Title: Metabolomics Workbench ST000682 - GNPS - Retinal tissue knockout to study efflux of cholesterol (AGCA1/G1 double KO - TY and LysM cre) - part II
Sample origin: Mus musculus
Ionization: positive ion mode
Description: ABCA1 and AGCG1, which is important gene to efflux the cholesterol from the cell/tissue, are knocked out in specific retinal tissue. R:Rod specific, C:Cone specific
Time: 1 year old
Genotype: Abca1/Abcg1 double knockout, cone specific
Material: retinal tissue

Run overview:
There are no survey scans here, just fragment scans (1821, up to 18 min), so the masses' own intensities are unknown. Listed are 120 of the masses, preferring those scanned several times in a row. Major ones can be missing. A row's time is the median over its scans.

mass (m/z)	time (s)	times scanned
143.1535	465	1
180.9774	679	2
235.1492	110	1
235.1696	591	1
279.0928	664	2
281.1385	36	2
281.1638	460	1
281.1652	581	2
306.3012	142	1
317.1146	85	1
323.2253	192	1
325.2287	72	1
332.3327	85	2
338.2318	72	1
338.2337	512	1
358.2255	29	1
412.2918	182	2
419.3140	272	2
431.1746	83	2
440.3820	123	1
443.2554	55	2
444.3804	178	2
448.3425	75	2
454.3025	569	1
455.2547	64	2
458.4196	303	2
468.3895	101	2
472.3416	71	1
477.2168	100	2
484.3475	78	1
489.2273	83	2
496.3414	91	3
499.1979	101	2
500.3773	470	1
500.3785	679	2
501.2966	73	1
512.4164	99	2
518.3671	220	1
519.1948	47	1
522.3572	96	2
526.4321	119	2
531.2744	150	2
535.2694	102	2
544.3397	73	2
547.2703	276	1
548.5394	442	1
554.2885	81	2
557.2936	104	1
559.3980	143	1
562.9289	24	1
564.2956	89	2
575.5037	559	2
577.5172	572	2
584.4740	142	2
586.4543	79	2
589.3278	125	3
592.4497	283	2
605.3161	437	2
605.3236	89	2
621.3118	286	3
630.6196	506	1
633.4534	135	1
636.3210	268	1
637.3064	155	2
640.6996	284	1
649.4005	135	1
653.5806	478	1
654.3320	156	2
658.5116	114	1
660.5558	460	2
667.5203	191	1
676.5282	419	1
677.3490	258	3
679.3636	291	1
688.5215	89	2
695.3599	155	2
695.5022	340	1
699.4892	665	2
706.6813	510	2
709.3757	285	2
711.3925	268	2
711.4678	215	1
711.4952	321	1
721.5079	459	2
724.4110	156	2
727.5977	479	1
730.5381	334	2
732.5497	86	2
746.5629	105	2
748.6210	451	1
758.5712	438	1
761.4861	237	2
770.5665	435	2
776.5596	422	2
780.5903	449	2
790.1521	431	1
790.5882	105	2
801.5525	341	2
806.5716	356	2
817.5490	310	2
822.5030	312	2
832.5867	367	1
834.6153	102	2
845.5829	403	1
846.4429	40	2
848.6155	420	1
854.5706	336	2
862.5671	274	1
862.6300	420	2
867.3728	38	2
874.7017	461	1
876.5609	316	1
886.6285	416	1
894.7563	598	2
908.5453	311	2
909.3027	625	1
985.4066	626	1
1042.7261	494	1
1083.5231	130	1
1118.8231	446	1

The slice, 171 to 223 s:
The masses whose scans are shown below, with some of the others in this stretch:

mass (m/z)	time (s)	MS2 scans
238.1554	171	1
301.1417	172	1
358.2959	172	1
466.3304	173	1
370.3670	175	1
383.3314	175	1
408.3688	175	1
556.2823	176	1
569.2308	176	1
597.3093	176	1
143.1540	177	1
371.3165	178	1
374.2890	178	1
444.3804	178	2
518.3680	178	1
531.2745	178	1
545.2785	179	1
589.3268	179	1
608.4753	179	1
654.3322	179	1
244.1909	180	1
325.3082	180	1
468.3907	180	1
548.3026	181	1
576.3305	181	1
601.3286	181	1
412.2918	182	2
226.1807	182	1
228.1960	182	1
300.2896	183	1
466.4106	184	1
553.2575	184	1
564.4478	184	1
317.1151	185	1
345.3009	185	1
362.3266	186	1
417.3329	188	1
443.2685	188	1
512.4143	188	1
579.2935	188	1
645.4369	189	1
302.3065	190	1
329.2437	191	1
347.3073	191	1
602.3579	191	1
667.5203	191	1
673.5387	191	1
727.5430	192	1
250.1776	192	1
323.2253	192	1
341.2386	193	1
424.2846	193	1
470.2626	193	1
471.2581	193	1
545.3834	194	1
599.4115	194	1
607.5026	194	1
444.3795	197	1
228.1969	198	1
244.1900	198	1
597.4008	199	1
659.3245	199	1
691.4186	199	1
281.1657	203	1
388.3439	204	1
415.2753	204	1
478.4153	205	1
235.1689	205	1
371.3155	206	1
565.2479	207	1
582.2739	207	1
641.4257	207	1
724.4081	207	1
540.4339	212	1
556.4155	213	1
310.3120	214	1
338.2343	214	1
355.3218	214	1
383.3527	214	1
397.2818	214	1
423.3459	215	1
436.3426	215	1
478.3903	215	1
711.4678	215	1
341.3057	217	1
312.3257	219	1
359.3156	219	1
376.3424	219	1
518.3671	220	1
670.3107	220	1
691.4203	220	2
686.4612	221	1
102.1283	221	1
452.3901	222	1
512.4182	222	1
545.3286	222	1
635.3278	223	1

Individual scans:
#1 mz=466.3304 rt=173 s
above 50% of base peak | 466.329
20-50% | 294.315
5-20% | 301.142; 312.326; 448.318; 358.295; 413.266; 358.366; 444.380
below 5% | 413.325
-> Tentatively the lipid LPE O-18:1 (C23H48NO6P, [M+H]+).
Assigned peaks: 294.315 = C20H40N+ (C3H9O6P lost) | 312.326 = C20H42NO+ (C3H7O5P lost) | 358.366 = C22H48NO2+ (CHO4P lost) | 448.318 = C23H47NO5P+ (H2O lost) | 466.329 = C23H49NO6P+ precursor

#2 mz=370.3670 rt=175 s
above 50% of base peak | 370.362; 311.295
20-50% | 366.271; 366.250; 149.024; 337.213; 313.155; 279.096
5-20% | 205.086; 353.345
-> Mass differences fit C3H9N to 311.295.

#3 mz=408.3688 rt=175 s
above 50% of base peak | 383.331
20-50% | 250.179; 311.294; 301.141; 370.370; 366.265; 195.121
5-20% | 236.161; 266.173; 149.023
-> Unassigned.

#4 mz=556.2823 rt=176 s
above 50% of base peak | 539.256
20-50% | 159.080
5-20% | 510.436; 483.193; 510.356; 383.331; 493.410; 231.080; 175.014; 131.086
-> Mass differences fit NH3 to 539.256. Low-mass fragments fit 131.086 C10H11+. Ranked ion formulas (unconfirmed): C30H42N3O5S+, score 0.21.

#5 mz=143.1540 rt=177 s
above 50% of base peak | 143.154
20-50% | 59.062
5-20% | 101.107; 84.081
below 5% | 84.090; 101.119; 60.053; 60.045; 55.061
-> C8H19N2+; most likely C8H18N2 as [M+H]+. No structure assigned.

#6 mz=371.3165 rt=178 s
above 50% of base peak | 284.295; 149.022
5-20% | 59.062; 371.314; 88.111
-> C22H43O4+; most likely C22H42O4 as [M+H]+. No structure assigned. Much of the strong signal is not assigned to this ion.

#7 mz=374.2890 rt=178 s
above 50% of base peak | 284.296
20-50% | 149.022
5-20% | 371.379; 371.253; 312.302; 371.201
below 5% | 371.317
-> Ranked ion formulas (unconfirmed): C20H40NO5+, score 0.13.

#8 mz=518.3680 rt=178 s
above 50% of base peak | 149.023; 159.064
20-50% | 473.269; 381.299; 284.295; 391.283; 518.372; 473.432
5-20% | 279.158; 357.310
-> Ion formula probably C27H52NO8+.
Assigned peaks: 149.023 = C8H5O3+ | 279.158 = C16H23O4+ | 284.295 = C18H38NO+ | 381.299 = C23H41O4+ (C4H11NO4 lost) | 391.283 = C24H39O4+ | 518.372 = C27H52NO8+ precursor

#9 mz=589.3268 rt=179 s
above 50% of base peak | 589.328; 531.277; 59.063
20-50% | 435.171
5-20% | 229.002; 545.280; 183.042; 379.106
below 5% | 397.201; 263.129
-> Ion formula probably C35H45N2O6+. This ion alone may not settle the call.

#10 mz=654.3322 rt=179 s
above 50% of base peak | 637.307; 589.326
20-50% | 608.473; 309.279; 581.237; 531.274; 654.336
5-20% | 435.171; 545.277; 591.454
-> Ion formula probably C33H54NO8P2+. A better scan would help confirm this.

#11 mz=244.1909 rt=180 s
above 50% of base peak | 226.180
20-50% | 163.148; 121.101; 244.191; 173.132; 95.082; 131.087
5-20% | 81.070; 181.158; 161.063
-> C13H26NO3+; most likely C13H25NO3 as [M+H]+. No structure assigned.
Candidates for C13H25NO3 [M+H]+, with the chance of each: N-Undecanoylglycine, CCCCCCCCCCC(=O)NCC(=O)O, p=0.43 | something else, p=0.57
Assigned peaks: 81.070 = C6H9+ (C7H17NO3 lost) | 121.101 = C9H13+ | 163.148 = C12H19+ | 173.132 = C13H17+ | 181.158 = C12H21O+ (CH5NO2 lost) | 226.180 = C13H24NO2+ (H2O lost) | 244.191 = C13H26NO3+ precursor

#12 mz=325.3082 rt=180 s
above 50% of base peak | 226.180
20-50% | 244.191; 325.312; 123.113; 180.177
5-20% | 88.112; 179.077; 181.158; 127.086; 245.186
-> Low-mass fragments fit 88.112 C5H14N+.

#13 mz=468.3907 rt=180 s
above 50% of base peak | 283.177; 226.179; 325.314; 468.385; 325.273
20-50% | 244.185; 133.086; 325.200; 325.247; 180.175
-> Low-mass fragments fit 133.086 C6H13O3+.

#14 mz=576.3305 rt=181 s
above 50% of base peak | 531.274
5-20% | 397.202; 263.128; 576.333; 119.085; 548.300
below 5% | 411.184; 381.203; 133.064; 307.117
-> Mass differences fit C2H7N to 531.274. Low-mass fragments fit 119.085 C9H11+.

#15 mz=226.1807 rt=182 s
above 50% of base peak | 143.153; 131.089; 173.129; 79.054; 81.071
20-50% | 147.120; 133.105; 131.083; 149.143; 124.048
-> Elutes with scan 11, and the two masses fit one molecule, C13H25NO3, as [M+H]+ there and [M+H-H2O]+ here. Going by this scan only: Low-mass fragments fit 79.054 C6H7+.

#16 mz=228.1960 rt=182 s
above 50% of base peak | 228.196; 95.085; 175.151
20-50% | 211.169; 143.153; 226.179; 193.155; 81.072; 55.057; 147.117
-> Ion formula C13H26NO2+; adduct and structure open.

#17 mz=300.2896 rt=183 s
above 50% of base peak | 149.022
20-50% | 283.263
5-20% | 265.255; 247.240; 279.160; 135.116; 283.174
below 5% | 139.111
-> Ion formula C18H38NO2+; adduct and structure open. A better scan would help confirm this. Much of the strong signal is not assigned to this ion.

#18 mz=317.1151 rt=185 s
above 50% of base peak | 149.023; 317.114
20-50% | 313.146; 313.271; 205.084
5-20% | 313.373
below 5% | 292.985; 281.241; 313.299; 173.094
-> Ion formula C16H22KO4+; adduct and structure open. A better scan would help confirm this.

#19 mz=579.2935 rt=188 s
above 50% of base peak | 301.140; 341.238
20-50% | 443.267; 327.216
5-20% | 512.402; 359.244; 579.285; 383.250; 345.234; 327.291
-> Ion formula probably C32H44NaO8+. A better scan would help confirm this.

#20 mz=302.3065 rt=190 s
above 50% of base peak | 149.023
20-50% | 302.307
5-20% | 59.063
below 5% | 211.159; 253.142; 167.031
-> Ion formula probably C18H40NO2+. A better scan would help confirm this.

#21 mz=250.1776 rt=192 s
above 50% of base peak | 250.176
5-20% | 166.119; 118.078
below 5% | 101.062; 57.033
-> Ion formula probably C13H25NNaO2+.
Candidates for C13H25NO2 [M+Na]+, with the chance of each: Cyprodenate, CN(C)CCOC(=O)CCC1CCCCC1, p=0.28 | something else, p=0.72
Assigned peaks: 57.033 = C3H5O+ (C10H20NNaO lost) | 118.078 = C9H10+• | 166.119 = C8H17NNaO+ (C5H8O lost) | 250.176 = C13H25NNaO2+ precursor

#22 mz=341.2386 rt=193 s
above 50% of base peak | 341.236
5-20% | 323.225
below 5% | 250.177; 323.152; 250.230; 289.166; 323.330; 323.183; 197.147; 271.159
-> Ranked ion formulas (unconfirmed): C17H33N4OS+, score 0.17.

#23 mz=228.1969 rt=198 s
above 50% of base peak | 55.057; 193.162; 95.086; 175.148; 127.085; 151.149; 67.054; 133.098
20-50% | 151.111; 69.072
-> Ion formula probably C13H26NO2+.

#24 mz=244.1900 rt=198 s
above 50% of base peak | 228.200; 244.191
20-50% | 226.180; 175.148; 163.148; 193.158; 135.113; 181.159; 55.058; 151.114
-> Ion formula C13H26NO3+; adduct and structure open. A better scan would help confirm this.

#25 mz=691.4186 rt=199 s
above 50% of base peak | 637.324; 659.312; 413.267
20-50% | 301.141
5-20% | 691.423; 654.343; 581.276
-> Ion formula probably C40H60NaO8+. Much of the strong signal is not assigned to this ion.

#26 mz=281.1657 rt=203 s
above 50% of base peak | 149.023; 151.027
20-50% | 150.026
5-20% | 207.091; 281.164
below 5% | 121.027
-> Ion formula probably C16H23O4+. What was isolated is the M+2 isotope of that ion.

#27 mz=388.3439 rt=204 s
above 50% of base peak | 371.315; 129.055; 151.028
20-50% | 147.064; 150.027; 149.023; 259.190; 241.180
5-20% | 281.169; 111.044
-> [M+NH4]+ of C22H42O4, probably Di(2-ethylhexyl) adipate, CCCCC(CC)COC(=O)CCCCC(=O)OCC(CC)CCCC.
Candidates for C22H42O4 [M+NH4]+, with the chance of each: Di(2-ethylhexyl) adipate, CCCCC(CC)COC(=O)CCCCC(=O)OCC(CC)CCCC, p=0.80 | Dioctyl adipate, CCCCCCCCOC(=O)CCCCC(=O)OCCCCCCCC, p=0.07 | something else, p=0.13
Assigned peaks: 111.044 = C6H7O2+ | 129.055 = C6H9O3+ | 147.064 = C6H11O4+ | 259.190 = C14H27O4+ (C8H19N lost) | 371.315 = C22H43O4+ (NH3 lost)

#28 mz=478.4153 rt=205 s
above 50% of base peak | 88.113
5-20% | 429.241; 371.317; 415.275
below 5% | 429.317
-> Low-mass fragments fit 88.113 C5H14N+. Ranked ion formulas (unconfirmed): C32H52N3+, score 0.14.

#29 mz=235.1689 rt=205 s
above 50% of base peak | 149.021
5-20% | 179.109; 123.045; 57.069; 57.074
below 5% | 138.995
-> Low-mass fragments fit 123.045 C7H7O2+, 57.069 C4H9+.

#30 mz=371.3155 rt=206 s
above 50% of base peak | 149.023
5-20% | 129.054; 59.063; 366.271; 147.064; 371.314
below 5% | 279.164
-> Ion formula C22H43O4+; adduct and structure open. A better scan would help confirm this.

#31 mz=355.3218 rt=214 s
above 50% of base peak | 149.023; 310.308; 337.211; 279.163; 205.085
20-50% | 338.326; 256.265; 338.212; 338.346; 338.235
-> Unknown.

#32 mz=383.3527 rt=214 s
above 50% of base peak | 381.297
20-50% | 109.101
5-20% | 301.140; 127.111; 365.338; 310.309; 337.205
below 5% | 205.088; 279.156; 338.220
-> Ion formula probably C24H47O3+. A better scan would help confirm this. Much of the strong signal is not assigned to this ion.

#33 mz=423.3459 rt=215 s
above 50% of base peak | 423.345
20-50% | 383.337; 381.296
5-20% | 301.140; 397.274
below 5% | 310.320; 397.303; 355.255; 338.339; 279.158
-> Ion formula probably C24H48NaO4+. This ion alone may not settle the call.

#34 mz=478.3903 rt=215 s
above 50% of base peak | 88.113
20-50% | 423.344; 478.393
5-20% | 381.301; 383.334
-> Ion formula C29H52NO4+; adduct and structure open. Class: Steroids and steroid derivatives.
Assigned peaks: 88.113 = C5H14N+ | 381.301 = C23H41O4+ (C6H11N lost) | 423.344 = C26H47O4+ (C3H5N lost) | 478.393 = C29H52NO4+ precursor

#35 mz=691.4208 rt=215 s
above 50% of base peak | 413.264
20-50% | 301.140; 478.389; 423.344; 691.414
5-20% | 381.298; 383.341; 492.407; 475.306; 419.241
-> C40H60NaO8+; most likely C40H60O8 as [M+Na]+. No structure assigned. A better scan would help confirm this.
Candidates for C40H60O8 [M+Na]+, with the chance of each: CCC(C)C(=O)c1c(O)c(CC=C(C)C)c(O)c(C(CCCCC(C)C)c2c(O)c(CC=C(C)C)c(O)c(C(O)C(C)CC)c2O)c1O (in silico), p=0.10 | something else, p=0.90
Assigned peaks: 301.140 = C16H22NaO4+ | 413.264 = C24H38NaO4+ | 423.344 = C24H48NaO4+ | 475.306 = C28H43O6+ | 691.414 = C40H60NaO8+ precursor

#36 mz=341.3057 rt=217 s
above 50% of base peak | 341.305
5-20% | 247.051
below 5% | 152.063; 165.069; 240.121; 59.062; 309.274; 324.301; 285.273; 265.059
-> No annotation.

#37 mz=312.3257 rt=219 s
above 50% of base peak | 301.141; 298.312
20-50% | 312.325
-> Ion formula probably C20H42NO+. Much of the strong signal is not assigned to this ion.

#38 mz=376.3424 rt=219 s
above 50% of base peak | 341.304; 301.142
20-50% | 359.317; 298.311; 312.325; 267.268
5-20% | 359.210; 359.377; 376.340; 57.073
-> Ion formula C21H46NO4+; adduct and structure open.
Assigned peaks: 267.268 = C18H35O+ | 298.311 = C19H40NO+ (C2H6O3 lost) | 312.325 = C20H42NO+ (CH2O2 + H2O lost) | 341.304 = C21H41O3+ (H2O + NH3 lost) | 359.317 = C21H43O4+ (NH3 lost) | 376.340 = C21H46NO4+ precursor

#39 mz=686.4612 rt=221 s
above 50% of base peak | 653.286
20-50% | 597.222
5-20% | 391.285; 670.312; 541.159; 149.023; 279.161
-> Ion formula probably C40H64NO8+. This ion alone may not settle the call. Much of the strong signal is not assigned to this ion.

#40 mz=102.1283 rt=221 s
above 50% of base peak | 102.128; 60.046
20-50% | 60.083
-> Ion formula probably C6H16N+.

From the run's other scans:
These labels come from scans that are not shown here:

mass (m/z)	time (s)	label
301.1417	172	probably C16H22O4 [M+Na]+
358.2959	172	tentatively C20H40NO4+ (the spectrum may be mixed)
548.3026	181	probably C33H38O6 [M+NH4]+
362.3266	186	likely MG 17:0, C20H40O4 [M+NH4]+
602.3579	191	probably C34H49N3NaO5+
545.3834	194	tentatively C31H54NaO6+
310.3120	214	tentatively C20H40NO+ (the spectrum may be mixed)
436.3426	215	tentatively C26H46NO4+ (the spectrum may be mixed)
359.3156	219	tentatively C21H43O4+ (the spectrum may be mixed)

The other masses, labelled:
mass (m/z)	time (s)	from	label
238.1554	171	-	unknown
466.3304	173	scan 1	tentatively LPE O-18:1, C23H48NO6P [M+H]+
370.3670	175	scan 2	unknown
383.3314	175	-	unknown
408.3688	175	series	likely a PEG-type polymer or detergent, one of a series 44.026 Da apart in neutral mass
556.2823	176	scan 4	unknown
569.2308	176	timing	probably [M+K]+ of the molecule that gives 548.3026 (C33H38O6)
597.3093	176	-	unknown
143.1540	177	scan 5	probably C8H18N2 [M+H]+
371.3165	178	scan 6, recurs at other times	probably C22H42O4 [M+H]+ (the spectrum may be mixed) (perhaps background, or a peak's tail)
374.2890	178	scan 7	unknown
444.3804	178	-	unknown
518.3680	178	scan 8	tentatively C27H52NO8+
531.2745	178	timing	probably [M+H]+ of the molecule that gives 548.3026 (C33H38O6)
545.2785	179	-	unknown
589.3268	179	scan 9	tentatively C35H45N2O6+
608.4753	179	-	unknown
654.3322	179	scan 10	tentatively C33H54NO8P2+
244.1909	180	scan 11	probably C13H25NO3 [M+H]+
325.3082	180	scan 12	unknown
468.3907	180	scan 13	unknown
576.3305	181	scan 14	unknown
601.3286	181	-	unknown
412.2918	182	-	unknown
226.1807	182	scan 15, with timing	probably [M+H-H2O]+ of the molecule that gives 244.1909 (C13H25NO3)
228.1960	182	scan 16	probably C13H26NO2+
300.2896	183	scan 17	probably C18H38NO2+ (the spectrum may be mixed)
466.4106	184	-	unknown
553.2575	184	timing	probably [M+Na]+ of the molecule that gives 548.3026 (C33H38O6)
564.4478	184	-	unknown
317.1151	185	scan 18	probably C16H22KO4+
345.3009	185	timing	probably [M+H]+ of the molecule that gives 362.3266 (likely MG 17:0)
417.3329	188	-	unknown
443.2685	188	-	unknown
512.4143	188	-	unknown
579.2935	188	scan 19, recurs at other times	tentatively C32H44NaO8+ (perhaps background, or a peak's tail)
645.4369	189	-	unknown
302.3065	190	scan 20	tentatively C18H40NO2+
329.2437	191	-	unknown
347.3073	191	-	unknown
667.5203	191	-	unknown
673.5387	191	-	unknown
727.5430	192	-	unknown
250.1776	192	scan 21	tentatively C13H25NNaO2+
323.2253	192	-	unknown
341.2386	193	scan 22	unknown
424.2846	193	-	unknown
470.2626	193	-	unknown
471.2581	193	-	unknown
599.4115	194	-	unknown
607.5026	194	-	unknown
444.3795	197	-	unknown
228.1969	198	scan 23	tentatively C13H26NO2+
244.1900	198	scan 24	probably C13H26NO3+
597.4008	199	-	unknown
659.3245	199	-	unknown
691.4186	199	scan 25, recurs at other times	tentatively C40H60NaO8+ (the spectrum may be mixed) (perhaps background, or a peak's tail)
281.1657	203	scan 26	perhaps an isotope peak of C16H23O4+
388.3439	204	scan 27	likely Di(2-ethylhexyl) adipate, C22H42O4 [M+NH4]+, usually a lab contaminant
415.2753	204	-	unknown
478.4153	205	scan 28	unknown
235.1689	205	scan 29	unknown
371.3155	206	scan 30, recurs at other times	probably C22H43O4+ (perhaps background, or a peak's tail)
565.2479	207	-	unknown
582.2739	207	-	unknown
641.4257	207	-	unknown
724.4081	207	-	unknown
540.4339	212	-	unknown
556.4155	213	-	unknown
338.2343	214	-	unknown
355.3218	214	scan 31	unknown
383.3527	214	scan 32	tentatively C24H47O3+ (the spectrum may be mixed)
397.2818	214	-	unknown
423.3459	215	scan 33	tentatively C24H48NaO4+
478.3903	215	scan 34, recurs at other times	C29H52NO4+ (perhaps background, or a peak's tail)
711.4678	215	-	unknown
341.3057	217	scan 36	unknown
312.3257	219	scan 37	tentatively C20H42NO+ (the spectrum may be mixed)
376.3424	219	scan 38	C21H46NO4+
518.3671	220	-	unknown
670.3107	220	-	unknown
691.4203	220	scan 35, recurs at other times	probably C40H60O8 [M+Na]+ (perhaps background, or a peak's tail)
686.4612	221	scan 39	tentatively C40H64NO8+ (the spectrum may be mixed)
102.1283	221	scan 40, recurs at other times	tentatively C6H16N+ (perhaps background, or a peak's tail)
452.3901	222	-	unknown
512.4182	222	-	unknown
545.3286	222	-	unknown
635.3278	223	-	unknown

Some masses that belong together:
- At 180 s, 2 masses probably come from one molecule, C13H25NO3: 244.1909 [M+H]+ and 226.1807 [M+H-H2O]+.
- At 181 s, 4 masses probably come from one molecule, C33H38O6: 548.3026 [M+NH4]+, 531.2745 [M+H]+, 553.2575 [M+Na]+ and 569.2308 [M+K]+.
- At 186 s, 2 masses probably come from one molecule, likely MG 17:0 (C20H40O4): 362.3266 [M+NH4]+ and 345.3009 [M+H]+.